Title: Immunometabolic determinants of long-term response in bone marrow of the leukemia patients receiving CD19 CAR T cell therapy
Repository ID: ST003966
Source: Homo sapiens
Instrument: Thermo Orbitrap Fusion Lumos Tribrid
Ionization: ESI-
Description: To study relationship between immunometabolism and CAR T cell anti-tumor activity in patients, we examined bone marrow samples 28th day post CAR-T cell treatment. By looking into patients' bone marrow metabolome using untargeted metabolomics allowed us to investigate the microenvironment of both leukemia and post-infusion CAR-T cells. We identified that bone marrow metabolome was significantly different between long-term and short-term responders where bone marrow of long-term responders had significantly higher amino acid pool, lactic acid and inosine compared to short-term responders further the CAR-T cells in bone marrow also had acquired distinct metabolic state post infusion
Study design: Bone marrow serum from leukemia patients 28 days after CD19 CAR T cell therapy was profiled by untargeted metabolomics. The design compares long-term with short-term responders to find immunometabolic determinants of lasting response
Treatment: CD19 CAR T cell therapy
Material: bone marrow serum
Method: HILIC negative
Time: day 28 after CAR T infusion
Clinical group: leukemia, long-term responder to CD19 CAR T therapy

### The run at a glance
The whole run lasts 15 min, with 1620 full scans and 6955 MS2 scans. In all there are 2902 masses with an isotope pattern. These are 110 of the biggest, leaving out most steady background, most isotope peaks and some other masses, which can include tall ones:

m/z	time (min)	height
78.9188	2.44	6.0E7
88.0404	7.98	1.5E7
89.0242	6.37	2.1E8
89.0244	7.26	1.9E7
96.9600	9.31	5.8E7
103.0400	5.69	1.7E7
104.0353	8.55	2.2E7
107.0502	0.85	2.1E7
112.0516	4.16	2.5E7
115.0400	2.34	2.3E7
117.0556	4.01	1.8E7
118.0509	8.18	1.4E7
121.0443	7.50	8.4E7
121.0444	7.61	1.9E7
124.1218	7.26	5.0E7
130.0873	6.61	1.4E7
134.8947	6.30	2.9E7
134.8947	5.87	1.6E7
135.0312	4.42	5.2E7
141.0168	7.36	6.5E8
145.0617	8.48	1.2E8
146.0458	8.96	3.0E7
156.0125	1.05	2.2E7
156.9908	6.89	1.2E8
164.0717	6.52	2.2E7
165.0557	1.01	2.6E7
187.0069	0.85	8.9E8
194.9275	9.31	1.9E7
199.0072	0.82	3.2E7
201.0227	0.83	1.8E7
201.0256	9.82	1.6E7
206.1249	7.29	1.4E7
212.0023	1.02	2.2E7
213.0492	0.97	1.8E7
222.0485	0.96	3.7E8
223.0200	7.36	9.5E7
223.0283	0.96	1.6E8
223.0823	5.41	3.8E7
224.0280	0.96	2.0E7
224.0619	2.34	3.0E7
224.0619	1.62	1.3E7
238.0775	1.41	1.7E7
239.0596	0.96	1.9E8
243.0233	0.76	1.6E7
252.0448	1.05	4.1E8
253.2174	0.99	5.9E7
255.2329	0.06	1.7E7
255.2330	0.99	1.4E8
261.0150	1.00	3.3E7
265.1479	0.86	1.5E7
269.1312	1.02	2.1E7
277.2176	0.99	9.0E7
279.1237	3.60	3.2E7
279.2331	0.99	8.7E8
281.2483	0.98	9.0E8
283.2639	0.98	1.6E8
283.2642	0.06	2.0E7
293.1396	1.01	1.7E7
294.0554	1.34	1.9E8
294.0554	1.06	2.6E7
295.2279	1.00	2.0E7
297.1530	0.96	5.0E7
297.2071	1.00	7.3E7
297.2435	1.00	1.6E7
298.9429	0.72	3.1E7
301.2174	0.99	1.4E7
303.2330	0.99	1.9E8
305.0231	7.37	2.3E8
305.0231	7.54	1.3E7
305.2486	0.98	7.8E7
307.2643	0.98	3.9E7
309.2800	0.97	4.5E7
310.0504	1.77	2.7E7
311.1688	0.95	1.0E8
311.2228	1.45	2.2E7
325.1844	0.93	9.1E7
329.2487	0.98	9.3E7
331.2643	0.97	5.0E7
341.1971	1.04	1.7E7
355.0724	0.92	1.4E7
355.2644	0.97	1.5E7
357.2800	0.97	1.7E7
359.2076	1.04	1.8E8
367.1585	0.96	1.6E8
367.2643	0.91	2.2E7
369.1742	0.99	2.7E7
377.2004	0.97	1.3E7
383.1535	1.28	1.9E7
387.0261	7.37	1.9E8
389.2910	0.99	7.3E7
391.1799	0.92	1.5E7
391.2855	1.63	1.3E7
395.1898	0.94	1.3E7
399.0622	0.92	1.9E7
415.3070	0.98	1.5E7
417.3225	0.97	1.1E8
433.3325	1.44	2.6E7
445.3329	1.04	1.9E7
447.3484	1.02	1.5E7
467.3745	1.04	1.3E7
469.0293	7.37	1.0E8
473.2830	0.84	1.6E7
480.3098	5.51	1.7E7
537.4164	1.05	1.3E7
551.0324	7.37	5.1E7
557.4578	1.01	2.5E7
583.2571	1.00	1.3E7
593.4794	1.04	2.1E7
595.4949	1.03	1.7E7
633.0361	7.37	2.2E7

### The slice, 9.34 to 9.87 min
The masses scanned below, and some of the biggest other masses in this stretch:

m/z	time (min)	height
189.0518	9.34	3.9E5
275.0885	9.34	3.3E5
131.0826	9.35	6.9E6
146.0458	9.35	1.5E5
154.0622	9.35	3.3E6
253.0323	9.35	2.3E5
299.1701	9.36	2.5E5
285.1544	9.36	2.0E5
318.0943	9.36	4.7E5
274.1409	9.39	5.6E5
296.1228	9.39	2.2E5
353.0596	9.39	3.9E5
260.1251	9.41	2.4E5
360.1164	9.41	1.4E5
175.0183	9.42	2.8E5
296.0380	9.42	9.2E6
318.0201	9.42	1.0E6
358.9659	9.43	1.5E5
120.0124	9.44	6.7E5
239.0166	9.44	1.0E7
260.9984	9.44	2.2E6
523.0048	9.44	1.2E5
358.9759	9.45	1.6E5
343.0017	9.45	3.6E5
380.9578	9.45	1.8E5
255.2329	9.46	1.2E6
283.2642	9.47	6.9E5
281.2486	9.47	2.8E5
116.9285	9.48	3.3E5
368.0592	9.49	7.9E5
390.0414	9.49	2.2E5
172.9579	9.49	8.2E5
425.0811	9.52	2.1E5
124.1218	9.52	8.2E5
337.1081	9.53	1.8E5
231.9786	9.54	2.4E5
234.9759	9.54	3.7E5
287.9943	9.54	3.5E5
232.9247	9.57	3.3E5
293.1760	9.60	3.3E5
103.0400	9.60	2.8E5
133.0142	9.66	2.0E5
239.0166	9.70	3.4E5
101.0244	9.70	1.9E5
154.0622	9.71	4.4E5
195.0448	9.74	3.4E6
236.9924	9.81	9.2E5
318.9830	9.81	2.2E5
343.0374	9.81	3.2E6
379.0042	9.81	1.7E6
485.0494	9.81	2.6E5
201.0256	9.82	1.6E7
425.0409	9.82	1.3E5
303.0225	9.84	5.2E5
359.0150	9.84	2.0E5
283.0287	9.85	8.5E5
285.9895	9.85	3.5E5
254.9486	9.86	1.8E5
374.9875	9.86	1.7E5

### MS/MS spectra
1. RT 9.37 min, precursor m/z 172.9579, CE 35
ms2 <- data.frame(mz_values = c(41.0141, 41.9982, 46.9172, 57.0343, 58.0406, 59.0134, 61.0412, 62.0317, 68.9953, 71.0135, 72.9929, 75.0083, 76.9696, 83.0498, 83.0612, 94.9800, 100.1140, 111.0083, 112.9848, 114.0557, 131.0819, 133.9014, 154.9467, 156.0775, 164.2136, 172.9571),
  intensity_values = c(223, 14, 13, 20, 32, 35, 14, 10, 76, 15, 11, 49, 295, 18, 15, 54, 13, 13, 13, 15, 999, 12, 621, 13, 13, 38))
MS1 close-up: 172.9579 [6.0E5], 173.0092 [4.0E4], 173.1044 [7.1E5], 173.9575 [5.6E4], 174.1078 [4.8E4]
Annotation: Mass differences fit H2O to 154.9467. No formula scored well. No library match. The spectrum may be mixed.

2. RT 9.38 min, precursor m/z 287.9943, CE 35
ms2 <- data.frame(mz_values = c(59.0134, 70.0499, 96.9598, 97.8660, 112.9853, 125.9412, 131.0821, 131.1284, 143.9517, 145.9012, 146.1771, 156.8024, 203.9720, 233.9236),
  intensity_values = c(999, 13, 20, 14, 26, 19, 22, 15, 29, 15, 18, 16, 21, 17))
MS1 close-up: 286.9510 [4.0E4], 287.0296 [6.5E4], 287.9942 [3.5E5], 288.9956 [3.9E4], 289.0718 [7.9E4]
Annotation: Fragments with one fitting formula: 59.0134 C2H3O2-. Formula candidates: C8H8N3O5P2- 0.28. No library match.

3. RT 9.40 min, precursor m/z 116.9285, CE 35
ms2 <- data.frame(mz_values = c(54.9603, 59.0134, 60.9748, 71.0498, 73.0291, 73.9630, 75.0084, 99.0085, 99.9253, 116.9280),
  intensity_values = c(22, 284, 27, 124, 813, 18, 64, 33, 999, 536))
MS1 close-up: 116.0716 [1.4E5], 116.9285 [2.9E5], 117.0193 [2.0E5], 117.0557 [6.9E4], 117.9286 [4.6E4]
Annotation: No formula scored well. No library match. The spectrum may be mixed.

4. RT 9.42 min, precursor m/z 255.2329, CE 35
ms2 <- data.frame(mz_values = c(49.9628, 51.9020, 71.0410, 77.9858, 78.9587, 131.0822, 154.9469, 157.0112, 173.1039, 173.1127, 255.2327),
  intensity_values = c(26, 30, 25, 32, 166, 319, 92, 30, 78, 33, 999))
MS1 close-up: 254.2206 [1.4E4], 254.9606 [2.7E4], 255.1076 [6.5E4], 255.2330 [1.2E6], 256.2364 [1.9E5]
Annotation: Best ion formula, uncertain: C16H31O2-.

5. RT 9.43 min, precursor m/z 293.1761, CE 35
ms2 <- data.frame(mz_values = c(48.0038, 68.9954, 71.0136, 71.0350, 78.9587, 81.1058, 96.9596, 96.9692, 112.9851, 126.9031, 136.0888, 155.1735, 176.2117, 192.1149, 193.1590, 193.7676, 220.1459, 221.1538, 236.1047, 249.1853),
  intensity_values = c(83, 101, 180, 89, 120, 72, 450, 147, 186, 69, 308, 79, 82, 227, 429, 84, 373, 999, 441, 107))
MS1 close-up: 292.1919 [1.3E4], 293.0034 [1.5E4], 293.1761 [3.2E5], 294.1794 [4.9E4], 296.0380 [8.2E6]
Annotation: Likely CC(C)(C)C1=CC(O)(CCC(=O)O)C=C(C(C)(C)C)C1=O or a close isomer (C17H26O4, [M-H]-). Confidence 0.80. Likely class: Prenol lipids.
Possible structures for C17H26O4 [M-H]- (probability):
CC(C)(C)C1=CC(O)(CCC(=O)O)C=C(C(C)(C)C)C1=O: 43%
not listed: 57%
Assigned peaks:
m/z 71.0136 C3H3O2-
m/z 136.0888 C9H12O-•
m/z 192.1149 C12H16O2-•
m/z 193.1590 C13H21O- (C4H4O3 lost)
m/z 220.1459 C14H20O2-•
m/z 221.1538 C14H21O2- (C3H4O2 lost)
m/z 236.1047 C13H16O4-•
m/z 249.1853 C16H25O2- (CO2 lost)

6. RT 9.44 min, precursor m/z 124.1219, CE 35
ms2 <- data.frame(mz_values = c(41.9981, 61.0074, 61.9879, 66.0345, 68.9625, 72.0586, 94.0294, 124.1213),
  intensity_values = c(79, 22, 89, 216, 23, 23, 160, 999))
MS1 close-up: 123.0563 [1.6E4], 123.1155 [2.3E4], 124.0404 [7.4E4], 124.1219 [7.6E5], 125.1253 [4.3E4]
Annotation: No formula scored well. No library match.

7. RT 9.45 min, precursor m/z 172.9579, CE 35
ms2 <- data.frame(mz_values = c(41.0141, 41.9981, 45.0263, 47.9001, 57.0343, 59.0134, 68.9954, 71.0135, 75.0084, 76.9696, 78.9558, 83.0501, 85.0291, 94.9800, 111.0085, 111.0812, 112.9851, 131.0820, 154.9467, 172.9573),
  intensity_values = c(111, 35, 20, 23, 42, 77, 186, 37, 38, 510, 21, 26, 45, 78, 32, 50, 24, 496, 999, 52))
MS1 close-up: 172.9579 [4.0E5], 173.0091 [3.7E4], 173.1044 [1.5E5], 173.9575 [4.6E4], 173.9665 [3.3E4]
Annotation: Mass differences fit H2O to 154.9467. No formula scored well. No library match.

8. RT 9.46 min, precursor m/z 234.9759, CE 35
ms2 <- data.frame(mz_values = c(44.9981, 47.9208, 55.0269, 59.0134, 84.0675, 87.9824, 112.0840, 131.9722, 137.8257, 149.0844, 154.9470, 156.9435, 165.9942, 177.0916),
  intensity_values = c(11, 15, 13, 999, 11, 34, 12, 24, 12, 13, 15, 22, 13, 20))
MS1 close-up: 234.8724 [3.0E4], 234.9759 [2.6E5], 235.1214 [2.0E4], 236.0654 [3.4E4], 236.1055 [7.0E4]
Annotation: Fragments with one fitting formula: 59.0134 C2H3O2-. Formula candidates: C6H4ClN2O6- 0.31. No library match.

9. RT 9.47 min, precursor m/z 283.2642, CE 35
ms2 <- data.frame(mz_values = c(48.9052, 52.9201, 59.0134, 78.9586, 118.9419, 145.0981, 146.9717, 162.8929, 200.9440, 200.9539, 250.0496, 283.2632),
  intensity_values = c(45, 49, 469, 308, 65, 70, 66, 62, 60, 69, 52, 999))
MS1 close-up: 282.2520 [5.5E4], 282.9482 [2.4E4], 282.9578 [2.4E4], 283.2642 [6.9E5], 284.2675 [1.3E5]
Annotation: Tentatively stearic acid, CCCCCCCCCCCCCCCCCC(=O)O or a related isomer (C18H36O2, [M-H]-).

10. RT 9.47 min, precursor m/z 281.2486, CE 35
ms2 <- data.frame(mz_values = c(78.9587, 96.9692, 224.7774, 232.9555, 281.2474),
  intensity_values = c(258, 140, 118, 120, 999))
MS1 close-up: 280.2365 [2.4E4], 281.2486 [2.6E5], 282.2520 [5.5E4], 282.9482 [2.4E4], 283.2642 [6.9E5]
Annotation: Best ion formula, uncertain: C18H33O2-.

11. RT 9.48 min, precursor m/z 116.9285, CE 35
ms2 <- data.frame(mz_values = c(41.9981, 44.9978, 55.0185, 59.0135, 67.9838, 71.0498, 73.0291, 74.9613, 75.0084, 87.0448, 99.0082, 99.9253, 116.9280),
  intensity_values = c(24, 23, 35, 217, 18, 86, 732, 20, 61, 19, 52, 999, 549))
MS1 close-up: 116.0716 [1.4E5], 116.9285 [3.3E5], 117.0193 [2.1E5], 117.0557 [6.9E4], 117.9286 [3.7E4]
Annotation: No formula scored well. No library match.

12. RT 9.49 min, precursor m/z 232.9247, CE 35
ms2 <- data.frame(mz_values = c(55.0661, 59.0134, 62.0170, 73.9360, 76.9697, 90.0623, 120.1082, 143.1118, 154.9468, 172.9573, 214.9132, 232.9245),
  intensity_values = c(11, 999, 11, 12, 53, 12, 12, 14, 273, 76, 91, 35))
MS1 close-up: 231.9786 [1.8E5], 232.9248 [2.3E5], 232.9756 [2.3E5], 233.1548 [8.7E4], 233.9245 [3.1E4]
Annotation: Reads as inorganic or metal-containing ion. This scan alone may not settle the call. Confidence 0.78. The spectrum may be mixed.

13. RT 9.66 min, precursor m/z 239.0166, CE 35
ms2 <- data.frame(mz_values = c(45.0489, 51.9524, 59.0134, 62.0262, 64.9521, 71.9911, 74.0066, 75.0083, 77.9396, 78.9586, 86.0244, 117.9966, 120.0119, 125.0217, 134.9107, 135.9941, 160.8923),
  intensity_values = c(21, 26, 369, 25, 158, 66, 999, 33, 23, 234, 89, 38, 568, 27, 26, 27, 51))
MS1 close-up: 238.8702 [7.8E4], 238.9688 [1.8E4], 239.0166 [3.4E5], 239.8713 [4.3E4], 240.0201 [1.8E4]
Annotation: Level 3: C6H12N2O4S2 | [M-H]- | Cystine or isomer | NC(CSSCC(N)C(=O)O)C(=O)O.
Assigned peaks:
m/z 64.9521 HS2- (C6H10N2O4 lost)
m/z 71.9911 C2H2NS- (C4H9NO4S lost)
m/z 74.0066 C2H4NS- (C4H7NO4S lost)
m/z 86.0244 C3H4NO2- (C3H7NO2S2 lost)
m/z 117.9966 C3H4NO2S- (C3H7NO2S lost)
m/z 120.0119 C3H6NO2S- (C3H5NO2S lost)

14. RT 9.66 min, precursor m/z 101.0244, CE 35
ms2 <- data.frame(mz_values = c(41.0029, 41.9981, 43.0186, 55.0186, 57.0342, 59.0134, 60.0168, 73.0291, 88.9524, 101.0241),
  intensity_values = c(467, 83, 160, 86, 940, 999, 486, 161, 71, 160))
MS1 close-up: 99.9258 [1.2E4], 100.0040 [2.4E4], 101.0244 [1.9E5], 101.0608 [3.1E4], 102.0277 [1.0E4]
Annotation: Composition C4H5O3-; not identified further. Confidence 1.00.
Assigned peaks:
m/z 41.0029 C2HO- (C2H4O2 lost)
m/z 43.0186 C2H3O- (C2H2O2 lost)
m/z 55.0186 C3H3O- (CH2O2 lost)
m/z 57.0342 C3H5O- (CO2 lost)
m/z 59.0134 C2H3O2- (C2H2O lost)
m/z 73.0291 C3H5O2- (CO lost)
m/z 101.0241 precursor

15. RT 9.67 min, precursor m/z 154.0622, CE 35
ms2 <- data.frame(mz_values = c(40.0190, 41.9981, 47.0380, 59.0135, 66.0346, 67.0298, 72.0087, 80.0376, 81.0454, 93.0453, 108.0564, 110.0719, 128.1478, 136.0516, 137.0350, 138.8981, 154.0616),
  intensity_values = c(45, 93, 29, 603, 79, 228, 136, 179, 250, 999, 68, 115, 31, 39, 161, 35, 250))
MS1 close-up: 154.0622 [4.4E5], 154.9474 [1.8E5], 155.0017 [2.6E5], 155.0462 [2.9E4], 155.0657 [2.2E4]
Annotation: C6H9N3O2, [M-H]-: histidine or an isomer (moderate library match). NC(Cc1cnc[nH]1)C(=O)O. Belongs to Organic acids and derivatives / Carboxylic acids and derivatives.
Assigned peaks:
m/z 66.0346 C4H4N- (C2H4N2O2 lost)
m/z 67.0298 C3H3N2- (C3H5NO2 lost)
m/z 72.0087 C2H2NO2- (C4H6N2 lost)
m/z 80.0376 C4H4N2-•
m/z 81.0454 C4H5N2- (C2H3NO2 lost)
m/z 93.0453 C5H5N2- (CH3NO2 lost)
m/z 108.0564 C5H6N3- (CH2O2 lost)
m/z 110.0719 C5H8N3- (CO2 lost)
m/z 137.0350 C6H5N2O2- (NH3 lost)
m/z 154.0616 precursor

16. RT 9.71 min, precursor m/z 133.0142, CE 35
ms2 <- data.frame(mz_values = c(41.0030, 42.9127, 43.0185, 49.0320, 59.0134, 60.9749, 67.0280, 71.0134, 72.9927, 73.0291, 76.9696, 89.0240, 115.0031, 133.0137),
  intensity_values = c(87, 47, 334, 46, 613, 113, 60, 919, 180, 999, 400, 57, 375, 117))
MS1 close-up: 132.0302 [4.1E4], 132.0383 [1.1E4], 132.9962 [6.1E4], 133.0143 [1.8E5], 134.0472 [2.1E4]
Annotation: Composition C4H5O5-; not identified further. Confidence 0.99.
Assigned peaks:
m/z 41.0030 C2HO- (C2H4O4 lost)
m/z 43.0185 C2H3O- (C2H2O4 lost)
m/z 59.0134 C2H3O2- (C2H2O3 lost)
m/z 71.0134 C3H3O2- (CH2O3 lost)
m/z 72.9927 C2HO3- (C2H4O2 lost)
m/z 89.0240 C3H5O3- (CO2 lost)
m/z 115.0031 C4H3O4- (H2O lost)
m/z 133.0137 precursor

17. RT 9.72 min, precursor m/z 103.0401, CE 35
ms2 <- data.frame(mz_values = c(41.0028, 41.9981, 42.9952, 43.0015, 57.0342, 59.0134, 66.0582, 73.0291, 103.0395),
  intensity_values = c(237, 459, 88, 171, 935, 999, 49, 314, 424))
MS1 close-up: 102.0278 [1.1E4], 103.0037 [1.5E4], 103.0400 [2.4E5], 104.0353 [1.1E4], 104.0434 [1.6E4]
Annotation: Composition C4H7O3-; not identified further. Confidence 1.00.
Assigned peaks:
m/z 41.0028 C2HO- (C2H6O2 lost)
m/z 57.0342 C3H5O- (CH2O2 lost)
m/z 59.0134 C2H3O2- (C2H4O lost)
m/z 73.0291 C3H5O2- (CH2O lost)
m/z 103.0395 precursor

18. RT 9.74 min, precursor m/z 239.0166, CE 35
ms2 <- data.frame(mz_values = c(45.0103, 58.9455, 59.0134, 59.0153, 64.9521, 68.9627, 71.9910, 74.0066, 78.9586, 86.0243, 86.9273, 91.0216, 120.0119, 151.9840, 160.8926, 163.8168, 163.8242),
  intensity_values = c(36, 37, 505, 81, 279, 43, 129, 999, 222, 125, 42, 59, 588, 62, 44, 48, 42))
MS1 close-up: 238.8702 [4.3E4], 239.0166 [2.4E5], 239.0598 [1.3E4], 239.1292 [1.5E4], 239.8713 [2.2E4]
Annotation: Tentative: Cystine (C6H12N2O4S2, [M-H]-), NC(CSSCC(N)C(=O)O)C(=O)O, or a close isomer. Class: Carboxylic acids and derivatives.
Assigned peaks:
m/z 64.9521 HS2- (C6H10N2O4 lost)
m/z 71.9910 C2H2NS- (C4H9NO4S lost)
m/z 74.0066 C2H4NS- (C4H7NO4S lost)
m/z 86.0243 C3H4NO2- (C3H7NO2S2 lost)
m/z 120.0119 C3H6NO2S- (C3H5NO2S lost)
m/z 151.9840 C3H6NO2S2- (C3H5NO2 lost)

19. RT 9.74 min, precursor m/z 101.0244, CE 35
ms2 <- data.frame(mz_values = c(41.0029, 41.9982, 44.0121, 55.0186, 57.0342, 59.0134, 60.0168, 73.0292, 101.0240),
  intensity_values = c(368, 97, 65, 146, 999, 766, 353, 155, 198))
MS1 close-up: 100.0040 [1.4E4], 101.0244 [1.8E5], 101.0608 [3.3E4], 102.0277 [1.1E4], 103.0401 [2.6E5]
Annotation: Composition C4H5O3-; not identified further. Confidence 1.00.
Assigned peaks:
m/z 41.0029 C2HO- (C2H4O2 lost)
m/z 55.0186 C3H3O- (CH2O2 lost)
m/z 57.0342 C3H5O- (CO2 lost)
m/z 59.0134 C2H3O2- (C2H2O lost)
m/z 73.0292 C3H5O2- (CO lost)
m/z 101.0240 precursor

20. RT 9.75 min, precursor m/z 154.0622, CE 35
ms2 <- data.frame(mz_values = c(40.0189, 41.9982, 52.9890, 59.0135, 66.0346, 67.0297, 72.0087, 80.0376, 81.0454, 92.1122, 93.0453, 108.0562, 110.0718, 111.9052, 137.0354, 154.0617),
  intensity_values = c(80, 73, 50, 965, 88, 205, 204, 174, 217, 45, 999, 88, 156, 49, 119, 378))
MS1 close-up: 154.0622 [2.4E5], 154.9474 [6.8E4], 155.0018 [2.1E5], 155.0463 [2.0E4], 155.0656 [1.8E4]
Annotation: Tentative: histidine (C6H9N3O2, [M-H]-), NC(Cc1cnc[nH]1)C(=O)O, or a close isomer.
Assigned peaks:
m/z 66.0346 C4H4N- (C2H4N2O2 lost)
m/z 67.0297 C3H3N2- (C3H5NO2 lost)
m/z 72.0087 C2H2NO2- (C4H6N2 lost)
m/z 80.0376 C4H4N2-•
m/z 81.0454 C4H5N2- (C2H3NO2 lost)
m/z 93.0453 C5H5N2- (CH3NO2 lost)
m/z 108.0562 C5H6N3- (CH2O2 lost)
m/z 110.0718 C5H8N3- (CO2 lost)
m/z 137.0354 C6H5N2O2- (NH3 lost)
m/z 154.0617 precursor

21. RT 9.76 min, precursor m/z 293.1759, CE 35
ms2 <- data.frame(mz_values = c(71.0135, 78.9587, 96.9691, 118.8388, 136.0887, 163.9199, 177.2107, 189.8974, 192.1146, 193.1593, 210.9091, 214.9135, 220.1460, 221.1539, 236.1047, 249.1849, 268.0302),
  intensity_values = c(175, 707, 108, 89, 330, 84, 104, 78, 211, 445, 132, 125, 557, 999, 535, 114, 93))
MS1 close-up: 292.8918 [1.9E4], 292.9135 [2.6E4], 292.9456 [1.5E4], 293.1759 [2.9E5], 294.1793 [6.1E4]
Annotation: C17H25O4-; most likely C17H26O4 as [M-H]-. No structure assigned. Confidence 0.96.
Possible structures for C17H26O4 [M-H]- (probability):
CC(C)(C)C1=CC(O)(CCC(=O)O)C=C(C(C)(C)C)C1=O: 26%
2-(3,5-ditert-butyl-4-hydroxyphenoxy)propanoic acid, CC(Oc1cc(C(C)(C)C)c(O)c(C(C)(C)C)c1)C(=O)O: 3%
not listed: 71%
Assigned peaks:
m/z 71.0135 C3H3O2-
m/z 136.0887 C9H12O-•
m/z 192.1146 C12H16O2-•
m/z 193.1593 C13H21O- (C4H4O3 lost)
m/z 220.1460 C14H20O2-•
m/z 221.1539 C14H21O2- (C3H4O2 lost)
m/z 236.1047 C13H16O4-•
m/z 249.1849 C16H25O2- (CO2 lost)

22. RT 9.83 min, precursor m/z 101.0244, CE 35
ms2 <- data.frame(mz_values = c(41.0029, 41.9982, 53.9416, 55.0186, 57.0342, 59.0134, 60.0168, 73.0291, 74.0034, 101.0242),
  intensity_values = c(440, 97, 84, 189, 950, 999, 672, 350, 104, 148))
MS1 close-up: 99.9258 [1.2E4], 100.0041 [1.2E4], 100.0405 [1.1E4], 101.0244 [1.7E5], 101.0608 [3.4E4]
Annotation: Composition C4H5O3-; not identified further. Confidence 1.00.
Assigned peaks:
m/z 41.0029 C2HO- (C2H4O2 lost)
m/z 55.0186 C3H3O- (CH2O2 lost)
m/z 57.0342 C3H5O- (CO2 lost)
m/z 59.0134 C2H3O2- (C2H2O lost)
m/z 73.0291 C3H5O2- (CO lost)
m/z 101.0242 precursor

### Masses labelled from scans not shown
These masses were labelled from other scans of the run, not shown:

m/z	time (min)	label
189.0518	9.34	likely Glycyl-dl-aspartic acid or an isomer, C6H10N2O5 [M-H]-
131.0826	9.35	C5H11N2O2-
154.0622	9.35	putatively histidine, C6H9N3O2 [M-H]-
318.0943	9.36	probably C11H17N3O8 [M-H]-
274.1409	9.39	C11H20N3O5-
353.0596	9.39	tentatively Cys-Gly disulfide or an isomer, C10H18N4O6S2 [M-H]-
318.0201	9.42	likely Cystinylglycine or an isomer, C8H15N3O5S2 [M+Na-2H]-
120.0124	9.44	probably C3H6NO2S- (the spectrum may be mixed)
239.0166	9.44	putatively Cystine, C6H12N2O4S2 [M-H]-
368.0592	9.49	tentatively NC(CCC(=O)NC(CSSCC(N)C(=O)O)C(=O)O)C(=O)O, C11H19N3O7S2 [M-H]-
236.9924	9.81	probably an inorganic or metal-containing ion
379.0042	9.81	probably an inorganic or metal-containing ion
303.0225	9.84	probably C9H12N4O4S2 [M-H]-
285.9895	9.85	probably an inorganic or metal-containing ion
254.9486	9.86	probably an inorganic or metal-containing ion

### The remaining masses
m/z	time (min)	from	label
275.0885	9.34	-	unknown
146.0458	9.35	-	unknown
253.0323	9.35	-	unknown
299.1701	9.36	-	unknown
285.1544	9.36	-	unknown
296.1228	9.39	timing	probably [M-H+CH3COONa]- of the molecule that gives 274.1409 (C9H17N3O3)
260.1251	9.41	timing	probably [M+HCOO]- of the molecule that gives 274.1409 (C9H17N3O3)
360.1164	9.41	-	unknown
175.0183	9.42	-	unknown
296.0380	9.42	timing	probably [M-H]- of the molecule that gives 318.0201 (likely Cystinylglycine or an isomer)
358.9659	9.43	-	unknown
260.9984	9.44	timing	probably [M+Na-2H]- of the molecule that gives 239.0166 (putatively Cystine)
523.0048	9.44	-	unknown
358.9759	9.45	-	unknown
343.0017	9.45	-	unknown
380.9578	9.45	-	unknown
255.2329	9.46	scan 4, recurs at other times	tentatively C16H31O2- (perhaps background, or a peak's tail)
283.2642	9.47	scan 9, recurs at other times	tentatively stearic acid or an isomer, C18H36O2 [M-H]- (perhaps background, or a peak's tail)
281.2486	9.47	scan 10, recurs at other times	tentatively C18H33O2- (perhaps background, or a peak's tail)
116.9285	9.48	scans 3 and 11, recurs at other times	unknown (perhaps background, or a peak's tail)
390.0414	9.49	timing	probably [M+Na-2H]- of the molecule that gives 368.0592 (tentatively NC(CCC(=O)NC(CSSCC(N)C(=O)O)C(=O)O)C(=O)O)
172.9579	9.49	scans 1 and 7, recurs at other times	unknown (perhaps background, or a peak's tail)
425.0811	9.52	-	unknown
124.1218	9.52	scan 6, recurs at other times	unknown (perhaps background, or a peak's tail)
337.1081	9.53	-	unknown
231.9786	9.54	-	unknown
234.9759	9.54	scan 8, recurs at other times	unknown (perhaps background, or a peak's tail)
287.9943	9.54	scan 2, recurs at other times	unknown (perhaps background, or a peak's tail)
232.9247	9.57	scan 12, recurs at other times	probably an inorganic or metal-containing ion (perhaps background, or a peak's tail)
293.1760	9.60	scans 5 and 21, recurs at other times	likely CC(C)(C)C1=CC(O)(CCC(=O)O)C=C(C(C)(C)C)C1=O or an isomer, C17H26O4 [M-H]-, usually a lab contaminant (perhaps background, or a peak's tail)
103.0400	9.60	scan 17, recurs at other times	C4H7O3- (perhaps background, or a peak's tail)
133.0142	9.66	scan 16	C4H5O5-
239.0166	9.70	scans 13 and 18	tentatively Cystine or an isomer, C6H12N2O4S2 [M-H]-
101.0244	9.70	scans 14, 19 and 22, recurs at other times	C4H5O3- (perhaps background, or a peak's tail)
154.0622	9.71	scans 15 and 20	tentatively histidine or an isomer, C6H9N3O2 [M-H]-
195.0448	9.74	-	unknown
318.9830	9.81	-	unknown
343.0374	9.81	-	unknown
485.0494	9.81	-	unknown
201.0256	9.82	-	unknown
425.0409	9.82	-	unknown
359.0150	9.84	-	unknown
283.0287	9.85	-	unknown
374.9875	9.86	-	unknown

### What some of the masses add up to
- At 9.39 min, 3 masses probably come from one molecule, C9H17N3O3: 274.1409 [M+CH3COO]-, 260.1251 [M+HCOO]- and 296.1228 [M-H+CH3COONa]-.
- At 9.42 min, 2 masses probably come from one molecule, likely Cystinylglycine or an isomer (C8H15N3O5S2): 318.0201 [M+Na-2H]- and 296.0380 [M-H]-.
- At 9.44 min, 2 masses probably come from one molecule, putatively Cystine (C6H12N2O4S2): 239.0166 [M-H]- and 260.9984 [M+Na-2H]-.
- At 9.49 min, 2 masses probably come from one molecule, tentatively NC(CCC(=O)NC(CSSCC(N)C(=O)O)C(=O)O)C(=O)O (C11H19N3O7S2): 368.0592 [M-H]- and 390.0414 [M+Na-2H]-.